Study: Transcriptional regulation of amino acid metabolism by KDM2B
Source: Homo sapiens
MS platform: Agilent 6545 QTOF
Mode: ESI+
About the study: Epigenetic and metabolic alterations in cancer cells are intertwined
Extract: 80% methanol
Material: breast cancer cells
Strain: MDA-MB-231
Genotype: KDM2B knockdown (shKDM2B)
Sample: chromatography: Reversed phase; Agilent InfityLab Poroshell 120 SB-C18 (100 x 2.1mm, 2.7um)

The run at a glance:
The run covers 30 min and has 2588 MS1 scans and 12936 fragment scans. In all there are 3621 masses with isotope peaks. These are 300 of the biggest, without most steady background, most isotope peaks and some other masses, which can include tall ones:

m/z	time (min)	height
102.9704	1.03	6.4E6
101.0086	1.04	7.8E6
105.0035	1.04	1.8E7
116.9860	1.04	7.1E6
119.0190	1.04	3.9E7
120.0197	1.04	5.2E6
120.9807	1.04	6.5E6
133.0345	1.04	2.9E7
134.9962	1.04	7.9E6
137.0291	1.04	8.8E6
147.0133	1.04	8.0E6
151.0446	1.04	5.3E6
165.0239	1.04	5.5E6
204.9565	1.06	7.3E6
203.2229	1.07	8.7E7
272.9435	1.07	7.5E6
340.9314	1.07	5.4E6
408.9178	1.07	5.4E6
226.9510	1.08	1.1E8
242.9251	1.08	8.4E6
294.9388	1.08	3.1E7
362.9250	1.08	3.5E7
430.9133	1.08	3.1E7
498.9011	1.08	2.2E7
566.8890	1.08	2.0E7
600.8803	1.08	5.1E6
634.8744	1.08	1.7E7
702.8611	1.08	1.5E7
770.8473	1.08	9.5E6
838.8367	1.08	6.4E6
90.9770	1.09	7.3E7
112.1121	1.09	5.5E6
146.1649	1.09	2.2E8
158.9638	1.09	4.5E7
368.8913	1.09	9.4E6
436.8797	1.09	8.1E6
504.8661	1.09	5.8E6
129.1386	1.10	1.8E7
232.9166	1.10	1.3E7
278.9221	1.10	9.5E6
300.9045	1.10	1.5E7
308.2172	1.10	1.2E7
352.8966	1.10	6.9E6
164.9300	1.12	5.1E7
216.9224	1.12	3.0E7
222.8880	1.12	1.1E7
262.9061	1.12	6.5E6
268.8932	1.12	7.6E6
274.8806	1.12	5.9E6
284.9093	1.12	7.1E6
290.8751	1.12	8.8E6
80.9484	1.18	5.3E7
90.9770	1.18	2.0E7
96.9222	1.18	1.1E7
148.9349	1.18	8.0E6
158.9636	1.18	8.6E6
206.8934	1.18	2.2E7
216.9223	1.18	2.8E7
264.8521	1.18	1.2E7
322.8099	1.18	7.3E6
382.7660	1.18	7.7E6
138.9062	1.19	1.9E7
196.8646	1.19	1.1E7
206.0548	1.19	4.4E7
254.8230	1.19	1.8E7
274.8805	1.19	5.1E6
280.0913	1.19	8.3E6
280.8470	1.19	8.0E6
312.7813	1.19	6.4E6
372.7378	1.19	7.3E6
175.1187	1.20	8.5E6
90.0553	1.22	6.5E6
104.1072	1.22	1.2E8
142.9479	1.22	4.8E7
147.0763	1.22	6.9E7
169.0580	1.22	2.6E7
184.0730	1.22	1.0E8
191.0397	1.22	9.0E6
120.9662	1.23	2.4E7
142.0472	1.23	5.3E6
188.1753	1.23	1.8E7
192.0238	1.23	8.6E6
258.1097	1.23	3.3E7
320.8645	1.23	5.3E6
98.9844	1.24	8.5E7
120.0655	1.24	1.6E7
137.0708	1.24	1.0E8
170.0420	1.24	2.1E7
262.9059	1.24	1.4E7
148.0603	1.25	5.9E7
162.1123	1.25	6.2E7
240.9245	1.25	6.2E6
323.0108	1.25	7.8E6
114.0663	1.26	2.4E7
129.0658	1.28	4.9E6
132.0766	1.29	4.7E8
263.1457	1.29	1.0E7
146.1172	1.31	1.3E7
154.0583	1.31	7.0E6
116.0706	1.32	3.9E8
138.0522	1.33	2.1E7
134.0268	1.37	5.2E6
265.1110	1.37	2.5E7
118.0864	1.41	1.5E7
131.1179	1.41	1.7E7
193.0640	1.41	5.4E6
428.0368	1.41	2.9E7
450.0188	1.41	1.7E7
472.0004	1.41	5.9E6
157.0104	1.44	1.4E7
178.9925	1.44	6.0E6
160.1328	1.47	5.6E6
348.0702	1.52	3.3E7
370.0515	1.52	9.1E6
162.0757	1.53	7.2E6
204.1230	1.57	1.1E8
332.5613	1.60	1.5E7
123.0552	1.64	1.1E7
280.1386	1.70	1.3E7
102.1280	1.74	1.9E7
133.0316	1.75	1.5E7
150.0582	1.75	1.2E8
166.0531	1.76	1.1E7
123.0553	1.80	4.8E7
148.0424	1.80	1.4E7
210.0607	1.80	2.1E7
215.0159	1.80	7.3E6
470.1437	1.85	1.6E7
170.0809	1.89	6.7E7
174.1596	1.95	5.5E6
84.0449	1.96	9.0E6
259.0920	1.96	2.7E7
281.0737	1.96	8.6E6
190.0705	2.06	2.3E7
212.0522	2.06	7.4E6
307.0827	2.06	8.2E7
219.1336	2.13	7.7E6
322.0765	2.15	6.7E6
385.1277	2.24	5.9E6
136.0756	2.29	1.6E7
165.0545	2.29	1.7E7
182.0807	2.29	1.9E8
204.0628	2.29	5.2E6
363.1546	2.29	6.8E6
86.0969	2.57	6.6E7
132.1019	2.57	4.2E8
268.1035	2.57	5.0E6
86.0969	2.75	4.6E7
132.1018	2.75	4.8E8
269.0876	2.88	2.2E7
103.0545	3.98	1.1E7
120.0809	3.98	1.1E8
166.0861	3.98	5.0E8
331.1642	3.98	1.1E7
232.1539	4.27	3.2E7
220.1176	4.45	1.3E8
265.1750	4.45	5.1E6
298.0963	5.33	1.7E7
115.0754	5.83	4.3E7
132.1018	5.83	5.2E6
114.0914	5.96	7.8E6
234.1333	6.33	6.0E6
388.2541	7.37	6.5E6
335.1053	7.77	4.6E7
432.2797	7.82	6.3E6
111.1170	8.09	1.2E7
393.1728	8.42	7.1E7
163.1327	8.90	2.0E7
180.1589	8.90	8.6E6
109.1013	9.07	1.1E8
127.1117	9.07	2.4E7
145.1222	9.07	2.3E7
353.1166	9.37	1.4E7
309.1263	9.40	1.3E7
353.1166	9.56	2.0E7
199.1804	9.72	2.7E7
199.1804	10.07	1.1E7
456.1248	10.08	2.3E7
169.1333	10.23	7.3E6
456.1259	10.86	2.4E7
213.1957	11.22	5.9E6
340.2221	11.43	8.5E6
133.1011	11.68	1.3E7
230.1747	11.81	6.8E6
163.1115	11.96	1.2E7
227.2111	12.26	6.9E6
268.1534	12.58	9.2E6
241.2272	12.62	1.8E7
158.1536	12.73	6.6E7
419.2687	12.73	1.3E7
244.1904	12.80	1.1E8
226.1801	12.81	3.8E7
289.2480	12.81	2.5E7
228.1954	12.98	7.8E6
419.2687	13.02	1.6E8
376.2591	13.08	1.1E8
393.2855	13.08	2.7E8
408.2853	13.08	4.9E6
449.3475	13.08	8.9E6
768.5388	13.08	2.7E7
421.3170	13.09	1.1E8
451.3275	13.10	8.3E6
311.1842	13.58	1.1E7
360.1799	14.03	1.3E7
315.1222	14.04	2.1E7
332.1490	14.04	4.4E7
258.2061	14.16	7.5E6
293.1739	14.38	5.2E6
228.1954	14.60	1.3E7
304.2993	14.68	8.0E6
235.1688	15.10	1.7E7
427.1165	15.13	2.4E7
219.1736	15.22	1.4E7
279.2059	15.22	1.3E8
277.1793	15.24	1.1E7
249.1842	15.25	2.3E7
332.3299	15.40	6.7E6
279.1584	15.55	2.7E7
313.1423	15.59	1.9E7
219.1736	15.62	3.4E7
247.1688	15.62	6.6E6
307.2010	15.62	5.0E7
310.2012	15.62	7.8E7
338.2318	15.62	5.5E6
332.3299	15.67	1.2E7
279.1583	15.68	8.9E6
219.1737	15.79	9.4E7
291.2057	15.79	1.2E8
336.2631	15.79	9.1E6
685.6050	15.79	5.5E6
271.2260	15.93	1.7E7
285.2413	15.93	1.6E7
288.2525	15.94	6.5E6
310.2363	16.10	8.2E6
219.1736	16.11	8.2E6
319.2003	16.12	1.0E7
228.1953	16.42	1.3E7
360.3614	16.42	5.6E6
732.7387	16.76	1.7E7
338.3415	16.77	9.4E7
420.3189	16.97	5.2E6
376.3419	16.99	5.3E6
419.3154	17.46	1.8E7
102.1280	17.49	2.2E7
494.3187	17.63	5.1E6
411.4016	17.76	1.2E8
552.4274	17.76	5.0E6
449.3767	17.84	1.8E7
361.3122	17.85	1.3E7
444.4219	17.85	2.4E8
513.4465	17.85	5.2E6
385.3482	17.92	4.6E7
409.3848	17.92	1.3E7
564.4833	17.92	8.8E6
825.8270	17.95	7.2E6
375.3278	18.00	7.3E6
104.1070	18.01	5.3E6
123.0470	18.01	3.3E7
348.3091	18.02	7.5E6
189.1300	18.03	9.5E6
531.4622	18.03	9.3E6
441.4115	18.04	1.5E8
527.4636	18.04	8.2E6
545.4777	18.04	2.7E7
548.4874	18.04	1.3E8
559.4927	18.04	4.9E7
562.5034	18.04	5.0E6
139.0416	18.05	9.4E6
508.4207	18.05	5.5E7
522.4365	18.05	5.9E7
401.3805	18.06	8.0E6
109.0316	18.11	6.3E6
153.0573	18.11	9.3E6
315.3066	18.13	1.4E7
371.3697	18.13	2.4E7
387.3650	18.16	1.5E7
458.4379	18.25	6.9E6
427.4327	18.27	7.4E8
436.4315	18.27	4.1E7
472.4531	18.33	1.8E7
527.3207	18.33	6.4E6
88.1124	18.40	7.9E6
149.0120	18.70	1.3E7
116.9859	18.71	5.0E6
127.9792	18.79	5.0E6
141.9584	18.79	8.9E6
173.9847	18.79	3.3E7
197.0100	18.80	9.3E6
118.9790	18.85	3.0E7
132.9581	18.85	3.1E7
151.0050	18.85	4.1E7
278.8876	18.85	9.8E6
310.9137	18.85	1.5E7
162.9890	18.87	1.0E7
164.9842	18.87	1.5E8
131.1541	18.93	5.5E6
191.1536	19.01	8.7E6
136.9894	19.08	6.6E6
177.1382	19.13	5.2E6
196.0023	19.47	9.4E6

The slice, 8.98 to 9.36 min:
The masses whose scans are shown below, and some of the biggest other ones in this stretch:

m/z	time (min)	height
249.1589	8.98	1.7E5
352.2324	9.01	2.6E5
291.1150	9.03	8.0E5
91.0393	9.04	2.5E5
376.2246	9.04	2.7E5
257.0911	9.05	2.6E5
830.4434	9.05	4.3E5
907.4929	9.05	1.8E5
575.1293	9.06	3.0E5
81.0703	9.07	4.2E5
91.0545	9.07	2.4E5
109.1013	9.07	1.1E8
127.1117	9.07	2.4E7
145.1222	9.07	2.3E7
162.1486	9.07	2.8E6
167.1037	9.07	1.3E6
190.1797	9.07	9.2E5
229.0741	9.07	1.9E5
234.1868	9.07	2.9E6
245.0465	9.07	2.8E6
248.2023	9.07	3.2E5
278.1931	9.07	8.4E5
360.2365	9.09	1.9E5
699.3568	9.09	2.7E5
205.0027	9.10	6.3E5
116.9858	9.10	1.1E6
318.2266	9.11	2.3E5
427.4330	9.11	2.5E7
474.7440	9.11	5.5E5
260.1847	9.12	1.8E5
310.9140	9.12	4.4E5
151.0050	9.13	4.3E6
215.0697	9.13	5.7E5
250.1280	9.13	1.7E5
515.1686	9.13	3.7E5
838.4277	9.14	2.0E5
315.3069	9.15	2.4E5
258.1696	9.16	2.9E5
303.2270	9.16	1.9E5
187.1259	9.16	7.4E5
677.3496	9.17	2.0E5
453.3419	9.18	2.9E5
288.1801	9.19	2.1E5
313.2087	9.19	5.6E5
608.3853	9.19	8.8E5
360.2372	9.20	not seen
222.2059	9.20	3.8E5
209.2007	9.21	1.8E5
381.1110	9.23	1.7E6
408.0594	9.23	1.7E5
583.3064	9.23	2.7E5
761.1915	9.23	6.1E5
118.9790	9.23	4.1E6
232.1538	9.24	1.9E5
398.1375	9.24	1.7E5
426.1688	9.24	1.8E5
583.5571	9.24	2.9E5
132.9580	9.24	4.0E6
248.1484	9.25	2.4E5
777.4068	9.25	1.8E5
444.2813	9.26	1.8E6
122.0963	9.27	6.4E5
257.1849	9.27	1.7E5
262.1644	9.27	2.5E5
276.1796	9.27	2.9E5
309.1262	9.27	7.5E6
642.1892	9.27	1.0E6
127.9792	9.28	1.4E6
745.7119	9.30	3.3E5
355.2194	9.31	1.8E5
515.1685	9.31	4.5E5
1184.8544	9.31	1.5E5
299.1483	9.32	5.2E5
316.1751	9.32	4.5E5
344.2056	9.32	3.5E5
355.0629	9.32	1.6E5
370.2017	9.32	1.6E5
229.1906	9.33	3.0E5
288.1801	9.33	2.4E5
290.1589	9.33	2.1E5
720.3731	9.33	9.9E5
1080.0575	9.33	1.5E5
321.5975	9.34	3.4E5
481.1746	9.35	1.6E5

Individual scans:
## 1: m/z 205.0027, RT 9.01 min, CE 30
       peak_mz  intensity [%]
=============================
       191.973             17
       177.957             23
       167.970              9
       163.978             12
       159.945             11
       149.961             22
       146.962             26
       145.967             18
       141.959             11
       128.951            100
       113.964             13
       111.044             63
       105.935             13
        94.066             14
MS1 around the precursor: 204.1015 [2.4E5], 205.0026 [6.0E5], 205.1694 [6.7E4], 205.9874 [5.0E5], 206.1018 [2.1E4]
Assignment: Likely inorganic or metal-containing ion. Estimated probability 0.80.

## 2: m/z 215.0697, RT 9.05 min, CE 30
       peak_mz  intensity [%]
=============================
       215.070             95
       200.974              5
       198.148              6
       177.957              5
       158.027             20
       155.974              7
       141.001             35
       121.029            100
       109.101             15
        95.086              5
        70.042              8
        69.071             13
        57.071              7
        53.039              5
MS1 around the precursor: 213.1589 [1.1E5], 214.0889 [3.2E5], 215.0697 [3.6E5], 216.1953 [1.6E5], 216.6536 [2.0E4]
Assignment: Ion C13H11O3+, likely [M+H]+ of C13H10O3; structure open. Estimated probability 0.79.
Chance of each structure for C13H10O3 [M+H]+: 35% Phenyl salicylate, O=C(Oc1ccccc1)c1ccccc1O; 13% 4,4'-Dihydroxybenzophenone, O=C(c1ccc(O)cc1)c1ccc(O)cc1; 5% 2,2'-Dihydroxybenzophenone, O=C(c1ccccc1O)c1ccccc1O; 5% 2,4'-Dihydroxybenzophenone, O=C(c1ccc(O)cc1)c1ccccc1O; 42% other

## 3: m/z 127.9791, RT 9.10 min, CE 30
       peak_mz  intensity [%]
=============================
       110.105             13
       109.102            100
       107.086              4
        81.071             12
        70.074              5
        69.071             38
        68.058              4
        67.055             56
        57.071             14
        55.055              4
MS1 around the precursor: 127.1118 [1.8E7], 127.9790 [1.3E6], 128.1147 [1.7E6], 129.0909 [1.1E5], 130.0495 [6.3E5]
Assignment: Reads as iron adduct ion (FeC3H6NO+). A better scan would help confirm this. Estimated probability 0.92. The spectrum may be mixed.

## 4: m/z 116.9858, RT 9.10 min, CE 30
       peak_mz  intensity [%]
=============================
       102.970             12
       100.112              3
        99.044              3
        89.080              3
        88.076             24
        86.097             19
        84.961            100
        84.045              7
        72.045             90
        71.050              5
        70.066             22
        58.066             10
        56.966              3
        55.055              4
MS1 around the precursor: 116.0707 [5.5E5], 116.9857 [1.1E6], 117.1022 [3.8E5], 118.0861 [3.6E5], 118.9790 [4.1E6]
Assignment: Mass differences fit CH4O to 84.961.

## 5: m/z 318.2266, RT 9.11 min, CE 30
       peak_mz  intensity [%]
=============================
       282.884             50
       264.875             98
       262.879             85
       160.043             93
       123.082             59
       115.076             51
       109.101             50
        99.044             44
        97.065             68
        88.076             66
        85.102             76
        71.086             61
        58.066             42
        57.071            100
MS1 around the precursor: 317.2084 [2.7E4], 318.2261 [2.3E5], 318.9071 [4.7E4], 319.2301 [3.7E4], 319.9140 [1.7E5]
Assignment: Tentative composition C16H32NO5+. A better scan would help confirm this. Estimated probability 0.76.

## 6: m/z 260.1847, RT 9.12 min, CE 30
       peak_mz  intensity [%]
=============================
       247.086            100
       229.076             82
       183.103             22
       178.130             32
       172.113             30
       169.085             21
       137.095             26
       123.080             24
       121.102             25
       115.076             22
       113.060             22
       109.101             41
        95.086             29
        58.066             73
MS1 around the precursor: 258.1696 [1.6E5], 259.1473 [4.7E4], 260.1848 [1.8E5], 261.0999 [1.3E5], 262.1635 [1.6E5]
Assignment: Fragments with one fitting formula: 113.060 C6H9O2+, 109.101 C8H13+, 95.086 C7H11+, 58.066 C3H8N+.

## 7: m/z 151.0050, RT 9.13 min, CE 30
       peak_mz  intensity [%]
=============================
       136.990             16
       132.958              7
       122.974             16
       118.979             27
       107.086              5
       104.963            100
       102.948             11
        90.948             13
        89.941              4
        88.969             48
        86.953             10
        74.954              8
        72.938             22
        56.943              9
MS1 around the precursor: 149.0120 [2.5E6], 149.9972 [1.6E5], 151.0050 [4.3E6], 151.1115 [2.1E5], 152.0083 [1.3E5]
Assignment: Likely inorganic or metal-containing ion. Estimated probability 0.80.

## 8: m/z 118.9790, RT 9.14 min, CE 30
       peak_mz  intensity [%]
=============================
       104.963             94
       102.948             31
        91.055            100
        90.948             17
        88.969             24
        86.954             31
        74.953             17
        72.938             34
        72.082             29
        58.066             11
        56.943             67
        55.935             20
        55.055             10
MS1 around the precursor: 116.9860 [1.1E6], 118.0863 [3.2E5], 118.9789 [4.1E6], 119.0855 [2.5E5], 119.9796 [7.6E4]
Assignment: Likely inorganic or metal-containing ion. Estimated probability 0.80.

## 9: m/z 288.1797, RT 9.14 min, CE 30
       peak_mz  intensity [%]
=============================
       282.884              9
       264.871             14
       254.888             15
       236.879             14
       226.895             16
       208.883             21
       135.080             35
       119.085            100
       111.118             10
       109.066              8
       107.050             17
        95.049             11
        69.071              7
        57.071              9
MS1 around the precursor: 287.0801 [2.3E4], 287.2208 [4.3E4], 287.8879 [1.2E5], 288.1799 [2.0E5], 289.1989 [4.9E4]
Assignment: Ion C14H26NO5+, likely [M+NH4]+ of C14H22O5; structure open. Estimated probability 0.75.

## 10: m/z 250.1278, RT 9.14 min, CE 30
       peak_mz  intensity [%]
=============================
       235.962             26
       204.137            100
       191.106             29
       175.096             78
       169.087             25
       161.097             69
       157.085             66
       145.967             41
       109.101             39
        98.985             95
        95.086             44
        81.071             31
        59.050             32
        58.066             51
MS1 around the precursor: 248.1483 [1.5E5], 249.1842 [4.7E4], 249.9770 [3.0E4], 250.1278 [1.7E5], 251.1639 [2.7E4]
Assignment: Mass differences fit C2H5NO2 to 175.096. Tentative composition C10H20NO6+. The call may need more than this one scan.

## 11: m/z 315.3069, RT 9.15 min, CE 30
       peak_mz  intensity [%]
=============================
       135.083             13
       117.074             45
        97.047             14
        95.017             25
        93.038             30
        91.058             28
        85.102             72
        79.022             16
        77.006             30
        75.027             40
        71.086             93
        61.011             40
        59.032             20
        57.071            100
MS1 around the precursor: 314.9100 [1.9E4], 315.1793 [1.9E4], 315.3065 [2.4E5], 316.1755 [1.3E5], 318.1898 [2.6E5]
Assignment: Fragments with one fitting formula: 85.102 C6H13+, 71.086 C5H11+.

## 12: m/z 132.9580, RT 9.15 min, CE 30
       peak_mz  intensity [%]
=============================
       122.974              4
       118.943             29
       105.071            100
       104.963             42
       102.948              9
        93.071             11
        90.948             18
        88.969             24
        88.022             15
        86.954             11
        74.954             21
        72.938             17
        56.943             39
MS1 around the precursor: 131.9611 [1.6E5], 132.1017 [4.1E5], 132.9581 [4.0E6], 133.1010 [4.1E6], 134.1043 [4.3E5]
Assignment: Mass differences fit CO to 104.963. The spectrum may be mixed.

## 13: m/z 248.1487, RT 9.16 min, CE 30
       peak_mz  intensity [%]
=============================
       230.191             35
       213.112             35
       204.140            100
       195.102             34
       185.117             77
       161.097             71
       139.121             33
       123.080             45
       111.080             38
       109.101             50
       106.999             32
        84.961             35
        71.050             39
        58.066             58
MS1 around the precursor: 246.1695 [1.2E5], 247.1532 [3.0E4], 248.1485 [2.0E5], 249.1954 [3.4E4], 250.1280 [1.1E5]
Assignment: Mass differences fit H2O + NH3 to 213.112. Tentative composition C11H22NO5+. The call may need more than this one scan.

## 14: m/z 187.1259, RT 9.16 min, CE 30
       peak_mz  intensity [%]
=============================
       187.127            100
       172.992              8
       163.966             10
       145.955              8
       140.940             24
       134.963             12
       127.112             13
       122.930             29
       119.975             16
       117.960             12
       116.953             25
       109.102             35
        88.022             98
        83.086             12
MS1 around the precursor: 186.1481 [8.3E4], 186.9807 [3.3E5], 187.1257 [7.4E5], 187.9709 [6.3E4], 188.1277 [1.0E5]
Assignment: Fragment formulas: 109.102 C8H13+, 88.022 C3H6NS+, 83.086 C6H11+. Tentatively 3-cyclohexyl-1,1-dimethylthiourea, CN(C)C(=S)NC1CCCCC1 (C9H18N2S, [M+H]+). Estimated probability 0.60.
Chance of each structure for C9H18N2S [M+H]+: 60% 3-cyclohexyl-1,1-dimethylthiourea, CN(C)C(=S)NC1CCCCC1; 40% other

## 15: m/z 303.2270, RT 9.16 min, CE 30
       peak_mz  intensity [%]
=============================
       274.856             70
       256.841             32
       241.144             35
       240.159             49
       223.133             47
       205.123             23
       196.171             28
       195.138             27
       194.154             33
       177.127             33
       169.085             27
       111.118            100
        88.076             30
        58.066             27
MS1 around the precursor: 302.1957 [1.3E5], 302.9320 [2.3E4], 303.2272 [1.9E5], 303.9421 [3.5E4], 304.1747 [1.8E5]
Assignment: Tentative composition C15H31N2O4+. Another ion of the same compound would help confirm this.

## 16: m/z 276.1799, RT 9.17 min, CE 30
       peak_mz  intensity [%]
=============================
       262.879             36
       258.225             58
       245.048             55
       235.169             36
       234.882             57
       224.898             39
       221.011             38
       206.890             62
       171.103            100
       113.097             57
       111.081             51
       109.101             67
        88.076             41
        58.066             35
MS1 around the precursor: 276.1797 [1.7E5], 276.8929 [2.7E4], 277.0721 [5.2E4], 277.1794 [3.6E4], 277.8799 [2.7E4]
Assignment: Tentative composition C13H26NO5+. Some main peaks are unassigned, so the spectrum may be mixed.

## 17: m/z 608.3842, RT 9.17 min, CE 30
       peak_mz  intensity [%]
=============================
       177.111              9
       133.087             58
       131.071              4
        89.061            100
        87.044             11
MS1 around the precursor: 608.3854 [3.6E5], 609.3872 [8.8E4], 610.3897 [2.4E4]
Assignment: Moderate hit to HO-PEG13-OH, OCCOCCOCCOCCOCCOCCOCCOCCOCCOCCOCCOCCOCCO; C26H54O14 as [M+NH4]+. The formula is firmer than the structure.

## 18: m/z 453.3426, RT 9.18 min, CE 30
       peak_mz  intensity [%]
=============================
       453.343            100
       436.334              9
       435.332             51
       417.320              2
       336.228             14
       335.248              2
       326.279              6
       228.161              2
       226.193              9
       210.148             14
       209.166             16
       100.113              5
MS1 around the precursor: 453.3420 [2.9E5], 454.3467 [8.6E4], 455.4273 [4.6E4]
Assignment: Composition C24H45N4O4+; not identified further.

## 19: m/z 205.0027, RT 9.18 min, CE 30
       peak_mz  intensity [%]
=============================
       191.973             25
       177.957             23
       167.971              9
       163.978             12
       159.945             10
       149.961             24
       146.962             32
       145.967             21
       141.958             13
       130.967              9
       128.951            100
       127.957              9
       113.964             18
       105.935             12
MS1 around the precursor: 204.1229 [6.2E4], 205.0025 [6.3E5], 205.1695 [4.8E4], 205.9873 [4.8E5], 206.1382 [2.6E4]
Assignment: Likely inorganic or metal-containing ion. Estimated probability 0.80.

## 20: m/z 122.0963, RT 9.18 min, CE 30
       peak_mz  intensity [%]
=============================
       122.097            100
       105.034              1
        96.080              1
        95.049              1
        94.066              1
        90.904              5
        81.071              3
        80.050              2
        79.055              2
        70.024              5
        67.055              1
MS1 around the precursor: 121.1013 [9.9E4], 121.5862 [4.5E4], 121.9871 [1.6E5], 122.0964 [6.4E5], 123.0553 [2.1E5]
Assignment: Mass differences fit C2H4 to 94.066, C3H6 to 80.050. Composition C8H12N+; not identified further.

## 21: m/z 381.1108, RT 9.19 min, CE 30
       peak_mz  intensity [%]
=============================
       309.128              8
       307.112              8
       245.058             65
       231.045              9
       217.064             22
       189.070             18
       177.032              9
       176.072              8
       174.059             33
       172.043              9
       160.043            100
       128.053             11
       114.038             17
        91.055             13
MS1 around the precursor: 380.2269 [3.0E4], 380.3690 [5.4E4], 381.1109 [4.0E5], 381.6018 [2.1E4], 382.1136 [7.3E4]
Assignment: Fragments: 174.059 C7H12NO2S+, 172.043 C7H10NO2S+, 160.043 C6H10NO2S+, 128.053 C6H10NS+, 114.038 C5H8NS+, 91.055 C7H7+. Ion C17H21N2O6S+, likely [M+H]+ of C17H20N2O6S; structure open. Estimated probability 0.83. Likely class: Carboxylic acids and derivatives.
Chance of each structure for C17H20N2O6S [M+H]+: 43% CC1(C)SC(C(NC(=O)Cc2ccccc2)C(=O)O)N(C=O)C1C(=O)O; 57% other

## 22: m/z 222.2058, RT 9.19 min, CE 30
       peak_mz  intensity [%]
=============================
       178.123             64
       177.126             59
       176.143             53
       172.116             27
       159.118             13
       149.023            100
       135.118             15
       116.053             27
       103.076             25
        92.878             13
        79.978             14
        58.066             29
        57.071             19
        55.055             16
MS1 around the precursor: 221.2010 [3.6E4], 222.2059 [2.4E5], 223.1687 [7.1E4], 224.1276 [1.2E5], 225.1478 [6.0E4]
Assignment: Unassigned.

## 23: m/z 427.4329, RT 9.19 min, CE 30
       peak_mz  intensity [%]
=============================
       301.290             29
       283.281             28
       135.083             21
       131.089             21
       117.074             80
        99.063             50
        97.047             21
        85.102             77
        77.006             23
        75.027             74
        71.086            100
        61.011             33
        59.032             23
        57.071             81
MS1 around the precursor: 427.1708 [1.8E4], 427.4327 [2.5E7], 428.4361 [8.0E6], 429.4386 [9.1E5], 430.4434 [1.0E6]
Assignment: Fragments with one fitting formula: 85.102 C6H13+, 71.086 C5H11+.

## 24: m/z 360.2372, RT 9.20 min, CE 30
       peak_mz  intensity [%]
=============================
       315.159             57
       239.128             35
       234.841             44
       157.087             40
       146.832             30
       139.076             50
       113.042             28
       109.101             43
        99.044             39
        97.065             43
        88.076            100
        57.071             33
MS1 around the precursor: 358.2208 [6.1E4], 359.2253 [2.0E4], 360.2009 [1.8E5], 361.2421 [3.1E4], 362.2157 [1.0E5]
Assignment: Tentative composition C18H34NO6+. Estimated probability 0.68.

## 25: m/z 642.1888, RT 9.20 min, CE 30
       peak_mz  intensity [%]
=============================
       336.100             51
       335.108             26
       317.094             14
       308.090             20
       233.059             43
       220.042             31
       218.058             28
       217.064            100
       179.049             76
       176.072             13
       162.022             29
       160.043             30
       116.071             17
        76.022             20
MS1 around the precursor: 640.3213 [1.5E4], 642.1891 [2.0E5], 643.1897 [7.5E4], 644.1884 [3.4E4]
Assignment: Ion C26H36N5O10S2+, likely [M+H]+ of C26H35N5O10S2; structure open. Estimated probability 0.77. Likely class: Carboxylic acids and derivatives.

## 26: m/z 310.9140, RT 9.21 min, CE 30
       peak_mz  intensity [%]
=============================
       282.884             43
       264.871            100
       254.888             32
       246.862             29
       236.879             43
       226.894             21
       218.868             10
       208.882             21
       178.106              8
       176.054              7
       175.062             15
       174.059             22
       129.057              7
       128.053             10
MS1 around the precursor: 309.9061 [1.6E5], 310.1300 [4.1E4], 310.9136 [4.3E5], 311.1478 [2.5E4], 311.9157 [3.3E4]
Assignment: Likely inorganic or metal-containing ion. Estimated probability 0.80.

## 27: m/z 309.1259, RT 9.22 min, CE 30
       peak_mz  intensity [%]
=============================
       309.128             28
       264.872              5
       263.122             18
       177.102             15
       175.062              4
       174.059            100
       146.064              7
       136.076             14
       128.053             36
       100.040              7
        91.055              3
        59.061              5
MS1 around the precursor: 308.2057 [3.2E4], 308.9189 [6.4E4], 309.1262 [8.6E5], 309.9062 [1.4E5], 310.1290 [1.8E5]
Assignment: Mass differences fit CH2O2 to 263.122. Assigned ions: 263.122 C14H19N2OS+, 177.102 C10H13N2O+, 174.059 C7H12NO2S+, 146.064 C6H12NOS+, 136.076 C8H10NO+, 128.053 C6H10NS+. [M+H]+ of C15H20N2O3S, probably benzylpenilloic acid, CC1(C)SC(CNC(=O)Cc2ccccc2)NC1C(=O)O. Estimated probability 0.78. Likely class: Carboxylic acids and derivatives.
Chance of each structure for C15H20N2O3S [M+H]+: 78% benzylpenilloic acid, CC1(C)SC(CNC(=O)Cc2ccccc2)NC1C(=O)O; 22% other

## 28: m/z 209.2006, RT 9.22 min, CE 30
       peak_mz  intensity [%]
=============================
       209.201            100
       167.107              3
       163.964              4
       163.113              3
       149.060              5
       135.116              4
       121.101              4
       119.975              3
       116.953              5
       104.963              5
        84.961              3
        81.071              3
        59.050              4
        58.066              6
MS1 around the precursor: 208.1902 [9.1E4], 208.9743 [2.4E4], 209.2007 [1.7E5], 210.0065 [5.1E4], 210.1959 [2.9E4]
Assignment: Assigned ions: 121.101 C9H13+, 81.071 C6H9+, 58.066 C3H8N+. Tentative composition C13H25N2+.

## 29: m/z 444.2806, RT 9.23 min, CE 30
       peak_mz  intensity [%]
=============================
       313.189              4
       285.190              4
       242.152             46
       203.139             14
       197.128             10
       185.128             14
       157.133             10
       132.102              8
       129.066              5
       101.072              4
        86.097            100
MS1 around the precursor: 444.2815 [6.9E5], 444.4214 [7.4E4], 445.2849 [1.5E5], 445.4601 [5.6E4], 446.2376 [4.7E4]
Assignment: Assigned product ions: 242.152 C11H20N3O3+, 86.097 C5H12N+. Ion C20H38N5O6+, likely [M+H]+ of C20H37N5O6; structure open. Estimated probability 1.00.

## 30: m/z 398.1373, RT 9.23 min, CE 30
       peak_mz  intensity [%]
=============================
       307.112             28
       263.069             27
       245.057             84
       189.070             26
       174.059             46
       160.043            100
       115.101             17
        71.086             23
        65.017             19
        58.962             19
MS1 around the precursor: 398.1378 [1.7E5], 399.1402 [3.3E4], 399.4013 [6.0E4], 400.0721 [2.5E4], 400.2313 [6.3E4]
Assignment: Comes out with scan 21, and together they fit one molecule, C17H20N2O6S, as [M+H]+ there and [M+NH4]+ here. That would make the ion C17H24N3O6S+.

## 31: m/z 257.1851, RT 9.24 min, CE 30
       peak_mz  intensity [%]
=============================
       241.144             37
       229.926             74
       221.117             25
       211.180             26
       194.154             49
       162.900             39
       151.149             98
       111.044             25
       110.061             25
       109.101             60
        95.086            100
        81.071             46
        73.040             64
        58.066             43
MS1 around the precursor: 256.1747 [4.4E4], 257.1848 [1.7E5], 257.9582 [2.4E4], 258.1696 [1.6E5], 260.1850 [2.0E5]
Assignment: Mass differences fit CH2O2 to 211.180. Tentative composition C13H25N2O3+. Estimated probability 0.72.

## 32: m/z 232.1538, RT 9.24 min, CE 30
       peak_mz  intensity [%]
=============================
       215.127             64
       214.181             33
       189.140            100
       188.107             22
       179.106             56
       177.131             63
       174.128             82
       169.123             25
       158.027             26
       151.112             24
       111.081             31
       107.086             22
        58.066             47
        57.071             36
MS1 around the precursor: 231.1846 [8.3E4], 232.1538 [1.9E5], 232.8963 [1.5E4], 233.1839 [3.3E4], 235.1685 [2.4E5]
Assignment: Assigned ions: 111.081 C7H11O+, 57.071 C4H9+. Composition C11H22NO4+; not identified further.

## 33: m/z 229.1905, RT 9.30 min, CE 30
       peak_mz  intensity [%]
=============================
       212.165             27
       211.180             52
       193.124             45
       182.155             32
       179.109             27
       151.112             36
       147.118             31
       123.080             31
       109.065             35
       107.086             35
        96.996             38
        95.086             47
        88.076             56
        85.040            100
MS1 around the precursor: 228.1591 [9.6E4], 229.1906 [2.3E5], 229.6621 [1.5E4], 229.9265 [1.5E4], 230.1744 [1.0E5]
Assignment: Tentative composition C12H25N2O2+. Estimated probability 0.78.

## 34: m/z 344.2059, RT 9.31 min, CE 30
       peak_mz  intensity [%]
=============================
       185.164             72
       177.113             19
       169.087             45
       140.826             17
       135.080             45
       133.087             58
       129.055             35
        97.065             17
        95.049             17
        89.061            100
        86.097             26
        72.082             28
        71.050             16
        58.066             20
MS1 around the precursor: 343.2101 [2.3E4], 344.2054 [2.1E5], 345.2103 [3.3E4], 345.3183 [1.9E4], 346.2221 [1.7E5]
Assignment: Fragment formulas: 177.113 C8H17O4+, 169.087 C9H13O3+, 135.080 C9H11O+, 133.087 C6H13O3+, 129.055 C6H9O3+, 89.061 C4H9O2+. Composition C17H30NO6+; not identified further. Estimated probability 0.97.

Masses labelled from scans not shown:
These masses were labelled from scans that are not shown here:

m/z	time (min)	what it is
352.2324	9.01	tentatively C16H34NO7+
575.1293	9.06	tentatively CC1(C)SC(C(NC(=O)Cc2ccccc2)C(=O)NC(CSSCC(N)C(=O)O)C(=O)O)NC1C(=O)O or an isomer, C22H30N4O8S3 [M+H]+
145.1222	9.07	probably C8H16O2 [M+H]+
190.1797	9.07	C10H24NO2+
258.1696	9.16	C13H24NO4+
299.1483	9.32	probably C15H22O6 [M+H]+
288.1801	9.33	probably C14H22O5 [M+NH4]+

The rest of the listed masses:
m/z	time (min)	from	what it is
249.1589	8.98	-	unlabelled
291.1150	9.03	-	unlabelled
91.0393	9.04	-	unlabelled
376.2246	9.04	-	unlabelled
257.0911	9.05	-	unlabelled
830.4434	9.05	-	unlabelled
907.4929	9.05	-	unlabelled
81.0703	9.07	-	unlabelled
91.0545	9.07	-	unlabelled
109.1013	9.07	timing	probably [M+H-2H2O]+ of the molecule that gives 145.1222 (C8H16O2)
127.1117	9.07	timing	probably [M+H-H2O]+ of the molecule that gives 145.1222 (C8H16O2)
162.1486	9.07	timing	probably [M+NH4]+ of the molecule that gives 145.1222 (C8H16O2)
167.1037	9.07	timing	probably [M+Na]+ of the molecule that gives 145.1222 (C8H16O2)
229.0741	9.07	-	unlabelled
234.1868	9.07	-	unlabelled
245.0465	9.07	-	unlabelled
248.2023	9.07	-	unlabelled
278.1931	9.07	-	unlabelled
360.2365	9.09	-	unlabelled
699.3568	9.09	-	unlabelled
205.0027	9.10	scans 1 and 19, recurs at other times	probably an inorganic or metal-containing ion (perhaps background, or a peak's tail)
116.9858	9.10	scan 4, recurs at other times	unlabelled (perhaps background, or a peak's tail)
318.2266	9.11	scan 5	tentatively C16H32NO5+
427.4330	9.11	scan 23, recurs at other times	unlabelled (perhaps background, or a peak's tail)
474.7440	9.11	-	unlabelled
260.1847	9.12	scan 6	unlabelled
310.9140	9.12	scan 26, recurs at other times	probably an inorganic or metal-containing ion (perhaps background, or a peak's tail)
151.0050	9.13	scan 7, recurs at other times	probably an inorganic or metal-containing ion (perhaps background, or a peak's tail)
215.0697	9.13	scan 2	probably C13H10O3 [M+H]+
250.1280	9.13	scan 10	tentatively C10H20NO6+
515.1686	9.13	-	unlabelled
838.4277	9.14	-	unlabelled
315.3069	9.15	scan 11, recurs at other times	unlabelled (perhaps background, or a peak's tail)
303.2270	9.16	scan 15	tentatively C15H31N2O4+
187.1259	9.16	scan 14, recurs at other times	tentatively 3-cyclohexyl-1,1-dimethylthiourea, C9H18N2S [M+H]+ (perhaps background, or a peak's tail)
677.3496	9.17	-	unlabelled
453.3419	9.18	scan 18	probably C24H45N4O4+
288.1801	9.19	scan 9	probably C14H22O5 [M+NH4]+
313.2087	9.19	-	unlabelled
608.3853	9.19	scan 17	tentatively HO-PEG13-OH or an isomer, C26H54O14 [M+NH4]+, usually a lab contaminant
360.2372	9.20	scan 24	tentatively C18H34NO6+ (not in the survey scan, so doubtful)
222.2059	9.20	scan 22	unlabelled
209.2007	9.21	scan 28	tentatively C13H25N2+
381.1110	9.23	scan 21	probably C17H20N2O6S [M+H]+
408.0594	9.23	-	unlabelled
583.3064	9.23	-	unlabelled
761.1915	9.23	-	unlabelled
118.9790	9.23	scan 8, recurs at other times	probably an inorganic or metal-containing ion (perhaps background, or a peak's tail)
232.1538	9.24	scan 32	probably C11H22NO4+
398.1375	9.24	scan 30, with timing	probably [M+NH4]+ of the molecule that gives 381.1110 (C17H20N2O6S)
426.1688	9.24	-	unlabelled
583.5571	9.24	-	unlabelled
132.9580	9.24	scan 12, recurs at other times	unlabelled (perhaps background, or a peak's tail)
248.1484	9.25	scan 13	tentatively C11H22NO5+
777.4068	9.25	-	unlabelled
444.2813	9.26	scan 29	probably C20H37N5O6 [M+H]+
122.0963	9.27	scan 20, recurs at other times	probably C8H12N+ (perhaps background, or a peak's tail)
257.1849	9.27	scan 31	tentatively C13H25N2O3+
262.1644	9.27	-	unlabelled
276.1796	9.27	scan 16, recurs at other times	tentatively C13H26NO5+ (the spectrum may be mixed) (perhaps background, or a peak's tail)
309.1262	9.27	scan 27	likely benzylpenilloic acid, C15H20N2O3S [M+H]+
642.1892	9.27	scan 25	probably C26H35N5O10S2 [M+H]+
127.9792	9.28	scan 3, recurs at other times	probably an iron adduct ion (perhaps background, or a peak's tail)
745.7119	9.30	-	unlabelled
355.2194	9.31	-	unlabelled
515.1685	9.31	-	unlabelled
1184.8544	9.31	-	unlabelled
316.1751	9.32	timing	probably [M+NH4]+ of the molecule that gives 299.1483 (C15H22O6)
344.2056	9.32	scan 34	C17H30NO6+
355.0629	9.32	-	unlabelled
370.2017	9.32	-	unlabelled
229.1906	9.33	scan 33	tentatively C12H25N2O2+
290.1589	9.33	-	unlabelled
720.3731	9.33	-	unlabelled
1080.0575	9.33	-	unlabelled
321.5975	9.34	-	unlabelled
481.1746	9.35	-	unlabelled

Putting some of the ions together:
- At 9.07 min, 5 masses probably come from one molecule, C8H16O2: 145.1222 [M+H]+, 167.1037 [M+Na]+, 162.1486 [M+NH4]+, 127.1117 [M+H-H2O]+ and 109.1013 [M+H-2H2O]+.
- At 9.23 min, 2 masses probably come from one molecule, C17H20N2O6S: 381.1110 [M+H]+ and 398.1375 [M+NH4]+.
- At 9.32 min, 2 masses probably come from one molecule, C15H22O6: 299.1483 [M+H]+ and 316.1751 [M+NH4]+.